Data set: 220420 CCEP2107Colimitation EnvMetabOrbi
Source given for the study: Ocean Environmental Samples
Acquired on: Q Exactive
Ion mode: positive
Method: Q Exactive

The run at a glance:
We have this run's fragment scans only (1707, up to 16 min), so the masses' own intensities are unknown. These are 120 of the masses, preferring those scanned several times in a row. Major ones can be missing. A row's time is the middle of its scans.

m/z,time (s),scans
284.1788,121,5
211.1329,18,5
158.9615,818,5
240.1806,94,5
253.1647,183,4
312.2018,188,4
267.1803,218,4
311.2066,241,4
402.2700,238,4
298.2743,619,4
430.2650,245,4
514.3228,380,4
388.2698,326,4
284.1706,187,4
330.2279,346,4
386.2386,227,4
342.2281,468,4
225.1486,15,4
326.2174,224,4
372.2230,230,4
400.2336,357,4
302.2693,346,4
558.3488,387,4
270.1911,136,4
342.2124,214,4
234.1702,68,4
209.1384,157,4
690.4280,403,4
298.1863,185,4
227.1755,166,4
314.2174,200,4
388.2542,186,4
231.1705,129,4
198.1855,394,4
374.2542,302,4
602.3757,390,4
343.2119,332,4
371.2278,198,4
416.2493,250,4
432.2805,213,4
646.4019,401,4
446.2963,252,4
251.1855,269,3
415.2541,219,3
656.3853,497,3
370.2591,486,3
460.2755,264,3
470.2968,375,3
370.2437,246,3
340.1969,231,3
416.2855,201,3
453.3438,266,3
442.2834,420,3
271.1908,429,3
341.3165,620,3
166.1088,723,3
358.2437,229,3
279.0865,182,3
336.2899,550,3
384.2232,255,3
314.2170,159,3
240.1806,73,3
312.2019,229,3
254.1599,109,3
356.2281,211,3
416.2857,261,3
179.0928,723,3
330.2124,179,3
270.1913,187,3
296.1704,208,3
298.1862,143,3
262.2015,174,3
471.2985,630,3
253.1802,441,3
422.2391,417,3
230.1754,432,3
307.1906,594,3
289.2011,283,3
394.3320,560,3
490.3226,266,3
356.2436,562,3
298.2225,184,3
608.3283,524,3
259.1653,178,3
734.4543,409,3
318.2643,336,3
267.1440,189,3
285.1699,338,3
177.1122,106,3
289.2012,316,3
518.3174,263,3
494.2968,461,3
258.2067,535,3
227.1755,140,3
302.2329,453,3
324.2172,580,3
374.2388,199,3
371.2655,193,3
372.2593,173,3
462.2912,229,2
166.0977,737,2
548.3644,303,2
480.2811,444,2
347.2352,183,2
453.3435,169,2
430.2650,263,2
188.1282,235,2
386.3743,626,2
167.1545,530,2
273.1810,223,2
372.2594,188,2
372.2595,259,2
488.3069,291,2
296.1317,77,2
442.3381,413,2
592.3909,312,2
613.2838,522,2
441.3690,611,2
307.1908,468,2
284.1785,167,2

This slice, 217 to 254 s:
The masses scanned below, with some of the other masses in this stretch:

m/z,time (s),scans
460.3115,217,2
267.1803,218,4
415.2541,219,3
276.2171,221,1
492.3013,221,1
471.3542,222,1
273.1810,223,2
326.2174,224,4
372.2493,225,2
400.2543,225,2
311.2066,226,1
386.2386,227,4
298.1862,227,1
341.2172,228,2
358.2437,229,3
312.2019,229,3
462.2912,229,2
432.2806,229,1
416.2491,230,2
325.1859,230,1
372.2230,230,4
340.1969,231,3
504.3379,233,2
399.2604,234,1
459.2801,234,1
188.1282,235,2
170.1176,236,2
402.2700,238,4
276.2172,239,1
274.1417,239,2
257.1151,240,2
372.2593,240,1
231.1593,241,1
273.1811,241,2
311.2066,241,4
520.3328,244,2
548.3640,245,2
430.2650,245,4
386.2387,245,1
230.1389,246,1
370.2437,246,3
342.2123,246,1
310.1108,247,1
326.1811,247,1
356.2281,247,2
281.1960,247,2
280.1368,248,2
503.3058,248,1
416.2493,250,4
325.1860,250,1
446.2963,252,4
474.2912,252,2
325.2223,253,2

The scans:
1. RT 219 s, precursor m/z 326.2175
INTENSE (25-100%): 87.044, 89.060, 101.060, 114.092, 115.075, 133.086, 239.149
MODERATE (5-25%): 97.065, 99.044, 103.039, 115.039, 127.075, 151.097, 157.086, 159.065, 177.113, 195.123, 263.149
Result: The ion is C14H32NO7+. (p = 1.00).
Fragment ions:
  m/z 263.149 C12H23O6+
  m/z 239.149 C10H23O6+
  m/z 195.123 C8H19O5+
  m/z 177.113 C8H17O4+
  m/z 159.065 C7H11O4+
  m/z 157.086 C8H13O3+
  m/z 151.097 C6H15O4+
  m/z 127.075 C7H11O2+
  m/z 115.075 C6H11O2+
  m/z 115.039 C5H7O3+
  m/z 103.039 C4H7O3+
  m/z 101.060 C5H9O2+
  m/z 99.044 C5H7O2+
  m/z 97.065 C6H9O+
  m/z 89.060 C4H9O2+
  m/z 87.044 C4H7O2+

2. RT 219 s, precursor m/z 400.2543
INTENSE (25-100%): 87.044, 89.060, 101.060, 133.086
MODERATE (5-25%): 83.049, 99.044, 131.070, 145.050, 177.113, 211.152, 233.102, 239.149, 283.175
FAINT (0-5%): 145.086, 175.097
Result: C17H38NO9+; most likely C17H34O9 as [M+NH4]+. No structure assigned. (p = 0.93).
Fragment ions:
  m/z 283.175 C12H27O7+
  m/z 239.149 C10H23O6+
  m/z 177.113 C8H17O4+
  m/z 175.097 C8H15O4+
  m/z 145.086 C7H13O3+
  m/z 145.050 C6H9O4+
  m/z 131.070 C6H11O3+
  m/z 101.060 C5H9O2+
  m/z 99.044 C5H7O2+
  m/z 89.060 C4H9O2+
  m/z 87.044 C4H7O2+
  m/z 83.049 C5H7O+

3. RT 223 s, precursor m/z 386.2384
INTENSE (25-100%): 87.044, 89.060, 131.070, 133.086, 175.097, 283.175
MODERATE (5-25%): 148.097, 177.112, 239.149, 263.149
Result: C16H36NO9+; most likely C16H32O9 as [M+NH4]+. No structure assigned. (p = 0.92).
Fragment ions:
  m/z 283.175 C12H27O7+
  m/z 239.149 C10H23O6+
  m/z 177.112 C8H17O4+
  m/z 175.097 C8H15O4+
  m/z 131.070 C6H11O3+
  m/z 89.060 C4H9O2+
  m/z 87.044 C4H7O2+
Structure candidates for C16H32O9 [M+NH4]+, most likely first:
  0.13 COC(=O)CCOCCOCCOCCOCCOCCOCCO
  0.87 something else

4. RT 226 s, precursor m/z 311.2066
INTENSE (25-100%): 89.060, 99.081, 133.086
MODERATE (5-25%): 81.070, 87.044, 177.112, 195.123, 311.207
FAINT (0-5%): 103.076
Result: The ion is C14H31O7+. (p = 1.00). Likely class: Organooxygen compounds.
Fragment ions:
  m/z 311.207 C14H31O7+ (precursor)
  m/z 195.123 C8H19O5+
  m/z 177.112 C8H17O4+
  m/z 103.076 C5H11O2+
  m/z 99.081 C6H11O+
  m/z 89.060 C4H9O2+
  m/z 87.044 C4H7O2+
  m/z 81.070 C6H9+

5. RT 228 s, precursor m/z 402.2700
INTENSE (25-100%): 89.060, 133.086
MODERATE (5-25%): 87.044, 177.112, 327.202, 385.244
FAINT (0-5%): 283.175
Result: C17H40NO9+; most likely C17H36O9 as [M+NH4]+. No structure assigned. (p = 0.97). Likely class: Organooxygen compounds.
Fragment ions:
  m/z 385.244 C17H37O9+
  m/z 327.202 C14H31O8+
  m/z 283.175 C12H27O7+
  m/z 177.112 C8H17O4+
  m/z 89.060 C4H9O2+
  m/z 87.044 C4H7O2+
Structure candidates for C17H36O9 [M+NH4]+, most likely first:
  0.23 COCCOCCOCCOCCOCCOCCOCCOCCO
  0.06 OCCOCCOCCOCCCOCCOCCOCCOCCO (in silico)
  0.03 OCCOCCOCCCOCCOCCOCCOCCOCCO (in silico)
  0.68 something else

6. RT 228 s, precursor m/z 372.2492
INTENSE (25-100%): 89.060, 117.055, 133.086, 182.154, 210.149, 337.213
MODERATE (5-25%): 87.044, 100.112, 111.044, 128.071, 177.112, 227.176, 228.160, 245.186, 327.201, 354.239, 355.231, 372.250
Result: C18H34N3O5+; most likely C18H33N3O5 as [M+H]+. No structure assigned. (p = 0.77). Likely class: Fatty Acyls.
Fragment ions:
  m/z 372.250 C18H34N3O5+ (precursor)
  m/z 354.239 C18H32N3O4+
  m/z 337.213 C18H29N2O4+
  m/z 245.186 C12H25N2O3+
  m/z 228.160 C12H22NO3+
  m/z 227.176 C12H23N2O2+
  m/z 210.149 C12H20NO2+
  m/z 182.154 C11H20NO+
  m/z 128.071 C6H10NO2+
  m/z 117.055 C5H9O3+
  m/z 111.044 C6H7O2+
  m/z 100.112 C6H14N+
  m/z 87.044 C4H7O2+
Structure candidates for C18H33N3O5 [M+H]+, most likely first:
  0.12 NC(=O)CCCCC(=O)NCCCCCCNC(=O)CCCCC(=O)O (in silico)
  0.88 something else

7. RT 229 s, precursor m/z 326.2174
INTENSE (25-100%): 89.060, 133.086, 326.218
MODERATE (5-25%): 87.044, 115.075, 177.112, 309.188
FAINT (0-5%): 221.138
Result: C14H32NO7+; most likely C14H28O7 as [M+NH4]+. No structure assigned. (p = 0.93).
Fragment ions:
  m/z 326.218 C14H32NO7+ (precursor)
  m/z 221.138 C10H21O5+
  m/z 177.112 C8H17O4+
  m/z 115.075 C6H11O2+
  m/z 89.060 C4H9O2+
  m/z 87.044 C4H7O2+
Structure candidates, most likely first:
  0.45 21-Crown-7, C1COCCOCCOCCOCCOCCOCCO1 as [M+NH4]+
  0.12 C=COCCOCCOCCOCCOCCOCCO as [M+NH4]+
  0.07 2-methyl-1,3,6,9,12,15,18-heptaoxacycloicosane, CC1OCCOCCOCCOCCOCCOCCO1 as [M+NH4]+
  0.03 NCCOCCOCCOCCOCCOCCOCCO as [M+H]+
  0.33 something else

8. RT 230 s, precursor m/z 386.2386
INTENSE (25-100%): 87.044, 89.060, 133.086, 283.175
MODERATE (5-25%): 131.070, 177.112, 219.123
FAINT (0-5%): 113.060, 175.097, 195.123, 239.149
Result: C16H36NO9+; most likely C16H32O9 as [M+NH4]+. No structure assigned. (p = 0.94).
Fragment ions:
  m/z 283.175 C12H27O7+
  m/z 239.149 C10H23O6+
  m/z 195.123 C8H19O5+
  m/z 177.112 C8H17O4+
  m/z 175.097 C8H15O4+
  m/z 131.070 C6H11O3+
  m/z 113.060 C6H9O2+
  m/z 89.060 C4H9O2+
  m/z 87.044 C4H7O2+
Structure candidates for C16H32O9 [M+NH4]+, most likely first:
  0.14 COC(=O)CCOCCOCCOCCOCCOCCOCCO
  0.86 something else

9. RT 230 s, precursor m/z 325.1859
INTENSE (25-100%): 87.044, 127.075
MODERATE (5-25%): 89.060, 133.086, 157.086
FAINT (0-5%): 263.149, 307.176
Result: C14H29O8+; most likely C14H28O8 as [M+H]+. No structure assigned. (p = 0.95).
Fragment ions:
  m/z 307.176 C14H27O7+
  m/z 263.149 C12H23O6+
  m/z 157.086 C8H13O3+
  m/z 127.075 C7H11O2+
  m/z 89.060 C4H9O2+
  m/z 87.044 C4H7O2+

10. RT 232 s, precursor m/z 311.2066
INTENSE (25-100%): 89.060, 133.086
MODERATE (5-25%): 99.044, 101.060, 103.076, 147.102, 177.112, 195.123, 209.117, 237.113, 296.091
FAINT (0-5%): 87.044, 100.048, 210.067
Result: C14H31O7+; most likely C14H30O7 as [M+H]+. No structure assigned. (p = 0.94). Likely class: Organooxygen compounds.
Fragment ions:
  m/z 209.117 C12H17O3+
  m/z 195.123 C8H19O5+
  m/z 177.112 C8H17O4+
  m/z 147.102 C7H15O3+
  m/z 103.076 C5H11O2+
  m/z 101.060 C5H9O2+
  m/z 99.044 C5H7O2+
  m/z 89.060 C4H9O2+
  m/z 87.044 C4H7O2+
Structure candidates for C14H30O7 [M+H]+, most likely first:
  0.08 CC(O)COC(C)COCCOCCOCCOCCO (in silico)
  0.07 CC(CO)OCC(C)OCCOCCOCCOCCO (in silico)
  0.03 CC(O)COCCOCCOCCOCCOCC(C)O (in silico)
  0.82 something else

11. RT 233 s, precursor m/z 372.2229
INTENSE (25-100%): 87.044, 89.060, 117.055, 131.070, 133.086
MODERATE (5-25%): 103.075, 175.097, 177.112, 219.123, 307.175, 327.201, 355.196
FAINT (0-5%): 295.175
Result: C15H34NO9+; most likely C15H30O9 as [M+NH4]+. No structure assigned. (p = 0.87).
Fragment ions:
  m/z 355.196 C15H31O9+
  m/z 327.201 C14H31O8+
  m/z 307.175 C14H27O7+
  m/z 295.175 C13H27O7+
  m/z 177.112 C8H17O4+
  m/z 175.097 C8H15O4+
  m/z 131.070 C6H11O3+
  m/z 117.055 C5H9O3+
  m/z 103.075 C5H11O2+
  m/z 89.060 C4H9O2+
  m/z 87.044 C4H7O2+
Structure candidates for C15H30O9 [M+NH4]+, most likely first:
  0.12 O=C(O)CCOCCOCCOCCOCCOCCOCCO
  0.05 CC(=O)OCCOCCOCCOCCOCCOCCOCO (in silico)
  0.04 CC(=O)OCOCCOCCOCCOCCOCCOCCO (in silico)
  0.79 something else

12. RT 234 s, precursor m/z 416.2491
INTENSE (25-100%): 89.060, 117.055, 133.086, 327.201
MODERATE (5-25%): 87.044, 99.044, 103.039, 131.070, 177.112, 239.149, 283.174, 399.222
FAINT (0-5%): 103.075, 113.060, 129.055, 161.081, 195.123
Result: C17H38NO10+; most likely C17H34O10 as [M+NH4]+. No structure assigned. (p = 0.94).
Fragment ions:
  m/z 399.222 C17H35O10+
  m/z 327.201 C14H31O8+
  m/z 283.174 C12H27O7+
  m/z 239.149 C10H23O6+
  m/z 195.123 C8H19O5+
  m/z 177.112 C8H17O4+
  m/z 161.081 C7H13O4+
  m/z 131.070 C6H11O3+
  m/z 129.055 C6H9O3+
  m/z 117.055 C5H9O3+
  m/z 113.060 C6H9O2+
  m/z 103.075 C5H11O2+
  m/z 103.039 C4H7O3+
  m/z 99.044 C5H7O2+
  m/z 89.060 C4H9O2+
  m/z 87.044 C4H7O2+
Structure candidates for C17H34O10 [M+NH4]+, most likely first:
  0.21 COC(=O)COCCOCCOCCOCCOCCOCCOCCO
  0.10 O=COCCOCCOCCOCCOCCOCCOCCOCCO (in silico)
  0.05 O=C(O)CCOCCOCCOCCOCCOCCOCCOCCO
  0.64 something else

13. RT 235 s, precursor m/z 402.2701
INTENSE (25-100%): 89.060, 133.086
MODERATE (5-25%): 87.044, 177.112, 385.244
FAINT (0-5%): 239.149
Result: C17H40NO9+; most likely C17H36O9 as [M+NH4]+. No structure assigned. (p = 0.97). Likely class: Organooxygen compounds.
Fragment ions:
  m/z 385.244 C17H37O9+
  m/z 239.149 C10H23O6+
  m/z 177.112 C8H17O4+
  m/z 89.060 C4H9O2+
  m/z 87.044 C4H7O2+
Structure candidates for C17H36O9 [M+NH4]+, most likely first:
  0.23 COCCOCCOCCOCCOCCOCCOCCOCCO
  0.06 OCCOCCOCCOCCCOCCOCCOCCOCCO (in silico)
  0.03 OCCOCCOCCCOCCOCCOCCOCCOCCO (in silico)
  0.68 something else

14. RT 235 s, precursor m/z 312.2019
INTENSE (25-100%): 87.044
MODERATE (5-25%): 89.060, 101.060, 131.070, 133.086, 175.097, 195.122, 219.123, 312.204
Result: C13H30NO7+; most likely C13H26O7 as [M+NH4]+. No structure assigned. (p = 0.96). Likely class: Organooxygen compounds.
Fragment ions:
  m/z 312.204 C13H30NO7+ (precursor)
  m/z 219.123 C10H19O5+
  m/z 195.122 C8H19O5+
  m/z 131.070 C6H11O3+
  m/z 101.060 C5H9O2+
  m/z 89.060 C4H9O2+
  m/z 87.044 C4H7O2+
Structure candidates for C13H26O7 [M+NH4]+, most likely first:
  0.18 COCCOCCOCCOCCOCCOC(C)=O
  0.07 2-methoxy-1,4,7,10,13,16-hexaoxacyclooctadecane, COC1COCCOCCOCCOCCOCCO1
  0.03 COCCOCCOCCOCCOCCOCC=O
  0.72 something else

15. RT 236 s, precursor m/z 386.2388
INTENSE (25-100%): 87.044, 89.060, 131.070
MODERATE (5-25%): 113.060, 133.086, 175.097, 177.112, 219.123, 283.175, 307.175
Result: C16H36NO9+; most likely C16H32O9 as [M+NH4]+. No structure assigned. (p = 0.91).
Fragment ions:
  m/z 307.175 C14H27O7+
  m/z 283.175 C12H27O7+
  m/z 177.112 C8H17O4+
  m/z 175.097 C8H15O4+
  m/z 131.070 C6H11O3+
  m/z 113.060 C6H9O2+
  m/z 89.060 C4H9O2+
  m/z 87.044 C4H7O2+
Structure candidates for C16H32O9 [M+NH4]+, most likely first:
  0.13 COC(=O)CCOCCOCCOCCOCCOCCOCCO
  0.87 something else

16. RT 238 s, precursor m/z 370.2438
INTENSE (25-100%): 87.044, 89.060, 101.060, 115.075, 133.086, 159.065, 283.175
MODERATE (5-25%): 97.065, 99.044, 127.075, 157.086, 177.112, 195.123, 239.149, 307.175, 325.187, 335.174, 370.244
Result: C16H36NO8+; most likely C16H32O8 as [M+NH4]+. No structure assigned. (p = 0.76).
Fragment ions:
  m/z 370.244 C16H36NO8+ (precursor)
  m/z 325.187 C14H29O8+
  m/z 307.175 C14H27O7+
  m/z 283.175 C12H27O7+
  m/z 239.149 C10H23O6+
  m/z 195.123 C8H19O5+
  m/z 177.112 C8H17O4+
  m/z 159.065 C7H11O4+
  m/z 157.086 C8H13O3+
  m/z 127.075 C7H11O2+
  m/z 115.075 C6H11O2+
  m/z 101.060 C5H9O2+
  m/z 99.044 C5H7O2+
  m/z 97.065 C6H9O+
  m/z 89.060 C4H9O2+
  m/z 87.044 C4H7O2+

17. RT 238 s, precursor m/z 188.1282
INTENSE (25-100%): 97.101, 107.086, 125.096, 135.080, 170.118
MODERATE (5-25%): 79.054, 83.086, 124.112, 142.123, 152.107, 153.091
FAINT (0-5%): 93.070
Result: [M+H]+ of C9H17NO3; best candidate, uncertain: 9-amino-9-oxononanoic acid, NC(=O)CCCCCCCC(=O)O. (p = 0.53). Likely class: Fatty Acyls.
Fragment ions:
  m/z 170.118 C9H16NO2+
  m/z 153.091 C9H13O2+
  m/z 152.107 C9H14NO+
  m/z 142.123 C8H16NO+
  m/z 135.080 C9H11O+
  m/z 125.096 C8H13O+
  m/z 124.112 C8H14N+
  m/z 107.086 C8H11+
  m/z 97.101 C7H13+
  m/z 93.070 C7H9+
  m/z 83.086 C6H11+
  m/z 79.054 C6H7+
Structure candidates for C9H17NO3 [M+H]+, most likely first:
  0.53 9-amino-9-oxononanoic acid, NC(=O)CCCCCCCC(=O)O
  0.07 8-amino-7-oxononanoic acid, CC(N)C(=O)CCCCCC(=O)O
  0.05 8-amino-2-methyl-8-oxooctanoic acid, CC(CCCCCC(N)=O)C(=O)O
  0.35 something else

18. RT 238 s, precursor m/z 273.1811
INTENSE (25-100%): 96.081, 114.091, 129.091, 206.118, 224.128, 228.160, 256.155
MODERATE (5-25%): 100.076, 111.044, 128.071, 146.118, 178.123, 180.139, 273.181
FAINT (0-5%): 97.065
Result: C13H25N2O4+; most likely C13H24N2O4 as [M+H]+. No structure assigned. (p = 0.97). Likely class: Fatty Acyls.
Fragment ions:
  m/z 273.181 C13H25N2O4+ (precursor)
  m/z 256.155 C13H22NO4+
  m/z 228.160 C12H22NO3+
  m/z 224.128 C12H18NO3+
  m/z 206.118 C12H16NO2+
  m/z 180.139 C11H18NO+
  m/z 178.123 C11H16NO+
  m/z 146.118 C7H16NO2+
  m/z 129.091 C7H13O2+
  m/z 128.071 C6H10NO2+
  m/z 114.091 C6H12NO+
  m/z 111.044 C6H7O2+
  m/z 100.076 C5H10NO+
  m/z 97.065 C6H9O+
  m/z 96.081 C6H10N+
Structure candidates for C13H24N2O4 [M+H]+, most likely first:
  0.19 COC(=O)CCCCCNC(=O)CCCCC(N)=O (in silico)
  0.81 something else

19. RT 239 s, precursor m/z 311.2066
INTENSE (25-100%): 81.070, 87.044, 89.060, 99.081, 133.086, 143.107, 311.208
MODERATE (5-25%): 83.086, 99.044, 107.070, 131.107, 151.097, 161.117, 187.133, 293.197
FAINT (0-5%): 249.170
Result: C14H31O7+; most likely C14H30O7 as [M+H]+. No structure assigned. (p = 0.96).
Fragment ions:
  m/z 311.208 C14H31O7+ (precursor)
  m/z 293.197 C14H29O6+
  m/z 249.170 C12H25O5+
  m/z 161.117 C8H17O3+
  m/z 151.097 C6H15O4+
  m/z 143.107 C8H15O2+
  m/z 131.107 C7H15O2+
  m/z 107.070 C4H11O3+
  m/z 99.081 C6H11O+
  m/z 99.044 C5H7O2+
  m/z 89.060 C4H9O2+
  m/z 87.044 C4H7O2+
  m/z 83.086 C6H11+
  m/z 81.070 C6H9+

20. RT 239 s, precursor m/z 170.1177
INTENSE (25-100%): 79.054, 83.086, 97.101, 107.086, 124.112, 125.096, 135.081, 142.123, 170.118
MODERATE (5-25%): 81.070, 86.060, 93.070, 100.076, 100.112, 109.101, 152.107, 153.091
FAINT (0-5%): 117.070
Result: Appears at about the same time as scan 17, and together they fit one molecule, C9H17NO3, as [M+H]+ there and [M+H-H2O]+ here. That would make the ion C9H16NO2+.
Fragment ions:
  m/z 170.118 C9H16NO2+ (precursor)
  m/z 153.091 C9H13O2+
  m/z 152.107 C9H14NO+
  m/z 142.123 C8H16NO+
  m/z 135.081 C9H11O+
  m/z 125.096 C8H13O+
  m/z 124.112 C8H14N+
  m/z 117.070 C9H9+
  m/z 109.101 C8H13+
  m/z 107.086 C8H11+
  m/z 100.112 C6H14N+
  m/z 100.076 C5H10NO+
  m/z 97.101 C7H13+
  m/z 93.070 C7H9+
  m/z 86.060 C4H8NO+
  m/z 83.086 C6H11+
  m/z 81.070 C6H9+
  m/z 79.054 C6H7+

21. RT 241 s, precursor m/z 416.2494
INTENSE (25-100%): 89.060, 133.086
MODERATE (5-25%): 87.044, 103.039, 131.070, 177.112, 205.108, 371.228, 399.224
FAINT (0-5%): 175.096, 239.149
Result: C17H38NO10+; most likely C17H34O10 as [M+NH4]+. No structure assigned. (p = 0.92).
Fragment ions:
  m/z 399.224 C17H35O10+
  m/z 371.228 C16H35O9+
  m/z 239.149 C10H23O6+
  m/z 205.108 C9H17O5+
  m/z 177.112 C8H17O4+
  m/z 175.096 C8H15O4+
  m/z 131.070 C6H11O3+
  m/z 103.039 C4H7O3+
  m/z 89.060 C4H9O2+
  m/z 87.044 C4H7O2+
Structure candidates for C17H34O10 [M+NH4]+, most likely first:
  0.20 O=COCCOCCOCCOCCOCCOCCOCCOCCO (in silico)
  0.80 something else

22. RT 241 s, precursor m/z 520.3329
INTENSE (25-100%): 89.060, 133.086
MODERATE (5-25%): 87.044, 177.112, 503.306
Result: C22H46O12, seen as [M+NH4]+. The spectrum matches undecaethylene glycol, OCCOCCOCCOCCOCCOCCOCCOCCOCCOCCOCCO (MSI level 2). Compound class: Organic oxygen compounds > Organooxygen compounds.
Fragment ions:
  m/z 503.306 C22H47O12+
  m/z 177.112 C8H17O4+ from *CCOCCOCCOCCO
  m/z 89.060 C4H9O2+ from *CCOCCO
  m/z 87.044 C4H7O2+

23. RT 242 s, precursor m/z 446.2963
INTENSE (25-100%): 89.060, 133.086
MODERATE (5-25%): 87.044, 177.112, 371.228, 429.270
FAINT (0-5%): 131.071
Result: C19H44NO10+; most likely C19H40O10 as [M+NH4]+. No structure assigned. (p = 0.99). Likely class: Organooxygen compounds.
Fragment ions:
  m/z 429.270 C19H41O10+
  m/z 371.228 C16H35O9+
  m/z 177.112 C8H17O4+
  m/z 131.071 C6H11O3+
  m/z 89.060 C4H9O2+
  m/z 87.044 C4H7O2+
Structure candidates for C19H40O10 [M+NH4]+, most likely first:
  0.27 CC(O)COCCOCCOCCOCCOCCOCCOCCOCCO
  0.09 CC(CO)OCCOCCOCCOCCOCCOCCOCCOCCO (in silico)
  0.07 nonaethylene glycol monomethyl ether, COCCOCCOCCOCCOCCOCCOCCOCCOCCO
  0.04 OCCCOCCOCCOCCOCCOCCOCCOCCOCCO (in silico)
  0.53 something else

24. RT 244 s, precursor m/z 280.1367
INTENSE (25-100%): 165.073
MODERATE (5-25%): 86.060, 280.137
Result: C15H22NO2S+; most likely C15H21NO2S as [M+H]+. No structure assigned. (p = 0.94).
Fragment ions:
  m/z 280.137 C15H22NO2S+ (precursor)
  m/z 165.073 C10H13S+
  m/z 86.060 C4H8NO+
Structure candidates for C15H21NO2S [M+H]+, most likely first:
  0.15 2-Methyl-4'-(methylthio)-2-morpholinopropiophenone, CSc1ccc(C(=O)C(C)(C)N2CCOCC2)cc1
  0.85 something else

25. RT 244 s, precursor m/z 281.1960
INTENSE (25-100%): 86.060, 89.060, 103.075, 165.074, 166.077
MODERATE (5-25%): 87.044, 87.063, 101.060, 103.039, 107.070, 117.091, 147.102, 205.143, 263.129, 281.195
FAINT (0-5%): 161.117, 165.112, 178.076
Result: C13H29O6+; most likely C13H28O6 as [M+H]+. No structure assigned. (p = 0.96). Likely class: Organooxygen compounds.
Fragment ions:
  m/z 281.195 C13H29O6+ (precursor)
  m/z 205.143 C10H21O4+
  m/z 165.112 C7H17O4+
  m/z 161.117 C8H17O3+
  m/z 147.102 C7H15O3+
  m/z 117.091 C6H13O2+
  m/z 107.070 C4H11O3+
  m/z 103.075 C5H11O2+
  m/z 103.039 C4H7O3+
  m/z 101.060 C5H9O2+
  m/z 89.060 C4H9O2+
  m/z 87.044 C4H7O2+

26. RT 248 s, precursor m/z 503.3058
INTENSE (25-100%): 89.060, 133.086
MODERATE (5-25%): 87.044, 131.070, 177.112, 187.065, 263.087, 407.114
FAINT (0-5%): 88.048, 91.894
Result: Elutes with scan 22, and the two masses fit one molecule, C22H46O12, as [M+NH4]+ there and [M+H]+ here. Level 2: undecaethylene glycol | C22H46O12 | [M+H]+ | OCCOCCOCCOCCOCCOCCOCCOCCOCCOCCOCCO Stereochemistry is not determined. (Organic oxygen compounds / Organooxygen compounds).
Fragment ions:
  m/z 177.112 C8H17O4+ from *CCOCCOCCOCCO
  m/z 131.070 C6H11O3+
  m/z 89.060 C4H9O2+ from *CCOCCO
  m/z 87.044 C4H7O2+

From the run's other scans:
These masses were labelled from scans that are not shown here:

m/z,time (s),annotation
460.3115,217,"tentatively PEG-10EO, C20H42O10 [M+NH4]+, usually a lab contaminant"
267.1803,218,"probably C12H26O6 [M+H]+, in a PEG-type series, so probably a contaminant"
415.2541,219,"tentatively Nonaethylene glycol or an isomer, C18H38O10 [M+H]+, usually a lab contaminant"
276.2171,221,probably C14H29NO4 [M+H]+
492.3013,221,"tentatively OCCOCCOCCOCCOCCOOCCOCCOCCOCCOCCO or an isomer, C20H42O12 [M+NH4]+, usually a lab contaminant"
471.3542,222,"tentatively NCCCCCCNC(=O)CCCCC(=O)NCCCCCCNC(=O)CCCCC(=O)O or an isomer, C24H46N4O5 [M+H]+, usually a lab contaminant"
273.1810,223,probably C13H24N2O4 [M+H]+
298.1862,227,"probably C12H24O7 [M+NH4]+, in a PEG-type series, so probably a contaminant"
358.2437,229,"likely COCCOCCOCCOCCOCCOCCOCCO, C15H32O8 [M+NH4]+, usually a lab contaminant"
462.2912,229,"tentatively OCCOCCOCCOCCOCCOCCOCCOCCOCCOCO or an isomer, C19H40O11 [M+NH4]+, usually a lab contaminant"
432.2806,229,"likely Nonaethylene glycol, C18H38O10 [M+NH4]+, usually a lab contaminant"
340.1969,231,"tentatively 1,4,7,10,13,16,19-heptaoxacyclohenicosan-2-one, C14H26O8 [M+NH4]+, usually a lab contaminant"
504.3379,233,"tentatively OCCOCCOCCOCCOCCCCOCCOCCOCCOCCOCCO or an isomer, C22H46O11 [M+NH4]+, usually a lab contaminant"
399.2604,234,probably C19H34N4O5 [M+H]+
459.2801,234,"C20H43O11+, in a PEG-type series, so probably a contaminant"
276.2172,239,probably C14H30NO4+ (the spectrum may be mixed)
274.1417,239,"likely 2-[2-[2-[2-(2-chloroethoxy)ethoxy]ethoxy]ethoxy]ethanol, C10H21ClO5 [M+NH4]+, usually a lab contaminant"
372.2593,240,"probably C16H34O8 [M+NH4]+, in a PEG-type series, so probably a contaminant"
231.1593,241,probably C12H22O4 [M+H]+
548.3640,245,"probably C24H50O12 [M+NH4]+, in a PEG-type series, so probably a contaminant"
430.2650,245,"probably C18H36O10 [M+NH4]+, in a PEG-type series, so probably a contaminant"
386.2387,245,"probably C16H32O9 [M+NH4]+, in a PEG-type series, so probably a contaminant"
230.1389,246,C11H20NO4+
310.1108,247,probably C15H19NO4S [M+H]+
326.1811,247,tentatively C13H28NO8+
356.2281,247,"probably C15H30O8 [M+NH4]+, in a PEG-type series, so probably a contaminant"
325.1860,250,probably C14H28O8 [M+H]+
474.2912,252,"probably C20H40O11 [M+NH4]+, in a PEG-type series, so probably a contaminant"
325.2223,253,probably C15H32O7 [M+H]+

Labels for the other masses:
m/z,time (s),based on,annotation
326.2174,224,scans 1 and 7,"probably C14H28O7 [M+NH4]+, in a PEG-type series, so probably a contaminant"
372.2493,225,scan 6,probably C18H33N3O5 [M+H]+
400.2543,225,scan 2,"probably C17H34O9 [M+NH4]+, in a PEG-type series, so probably a contaminant"
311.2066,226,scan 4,"C14H31O7+, in a PEG-type series, so probably a contaminant"
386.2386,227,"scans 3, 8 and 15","probably C16H32O9 [M+NH4]+, in a PEG-type series, so probably a contaminant"
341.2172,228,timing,"probably [M+H]+ of the molecule that gives 358.2437 (likely COCCOCCOCCOCCOCCOCCOCCO), usually a lab contaminant"
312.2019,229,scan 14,"probably C13H26O7 [M+NH4]+, in a PEG-type series, so probably a contaminant"
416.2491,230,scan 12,"probably C17H34O10 [M+NH4]+, in a PEG-type series, so probably a contaminant"
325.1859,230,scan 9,probably C14H28O8 [M+H]+
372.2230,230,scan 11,"probably C15H30O9 [M+NH4]+, in a PEG-type series, so probably a contaminant"
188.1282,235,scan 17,"tentatively 9-amino-9-oxononanoic acid, C9H17NO3 [M+H]+"
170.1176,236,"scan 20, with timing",probably [M+H-H2O]+ of the molecule that gives 188.1282 (tentatively 9-amino-9-oxononanoic acid)
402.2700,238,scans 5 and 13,"probably C17H36O9 [M+NH4]+, in a PEG-type series, so probably a contaminant"
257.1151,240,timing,"probably [M+H]+ of the molecule that gives 274.1417 (C10H21ClO5), usually a lab contaminant"
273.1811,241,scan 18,probably C13H24N2O4 [M+H]+
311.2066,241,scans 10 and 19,"probably C14H30O7 [M+H]+, in a PEG-type series, so probably a contaminant"
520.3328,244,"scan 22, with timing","probably [M+NH4]+ of the molecule that gives 503.3058 (putatively undecaethylene glycol), usually a lab contaminant"
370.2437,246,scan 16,"probably C16H32O8 [M+NH4]+, in a PEG-type series, so probably a contaminant"
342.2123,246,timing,probably [M+NH4]+ of the molecule that gives 325.1860 (C14H28O8)
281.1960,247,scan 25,probably C13H28O6 [M+H]+
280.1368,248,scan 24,probably C15H21NO2S [M+H]+
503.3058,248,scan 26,"putatively undecaethylene glycol, C22H46O12 [M+H]+, usually a lab contaminant"
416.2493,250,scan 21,"probably C17H34O10 [M+NH4]+, in a PEG-type series, so probably a contaminant"
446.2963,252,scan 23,"probably C19H40O10 [M+NH4]+, in a PEG-type series, so probably a contaminant"

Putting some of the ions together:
- At 229 s, 2 masses probably come from one molecule, likely COCCOCCOCCOCCOCCOCCOCCO (C15H32O8), usually a lab contaminant: 358.2437 [M+NH4]+ and 341.2172 [M+H]+.
- At 235 s, 2 masses probably come from one molecule, tentatively 9-amino-9-oxononanoic acid (C9H17NO3): 188.1282 [M+H]+ and 170.1176 [M+H-H2O]+.
- At 239 s, 2 masses probably come from one molecule, likely 2-[2-[2-[2-(2-chloroethoxy)ethoxy]ethoxy]ethoxy]ethanol (C10H21ClO5), usually a lab contaminant: 274.1417 [M+NH4]+ and 257.1151 [M+H]+.
- At 248 s, 2 masses probably come from one molecule, putatively undecaethylene glycol (C22H46O12), usually a lab contaminant: 503.3058 [M+H]+ and 520.3328 [M+NH4]+.
- At 250 s, 2 masses probably come from one molecule, C14H28O8: 325.1860 [M+H]+ and 342.2123 [M+NH4]+.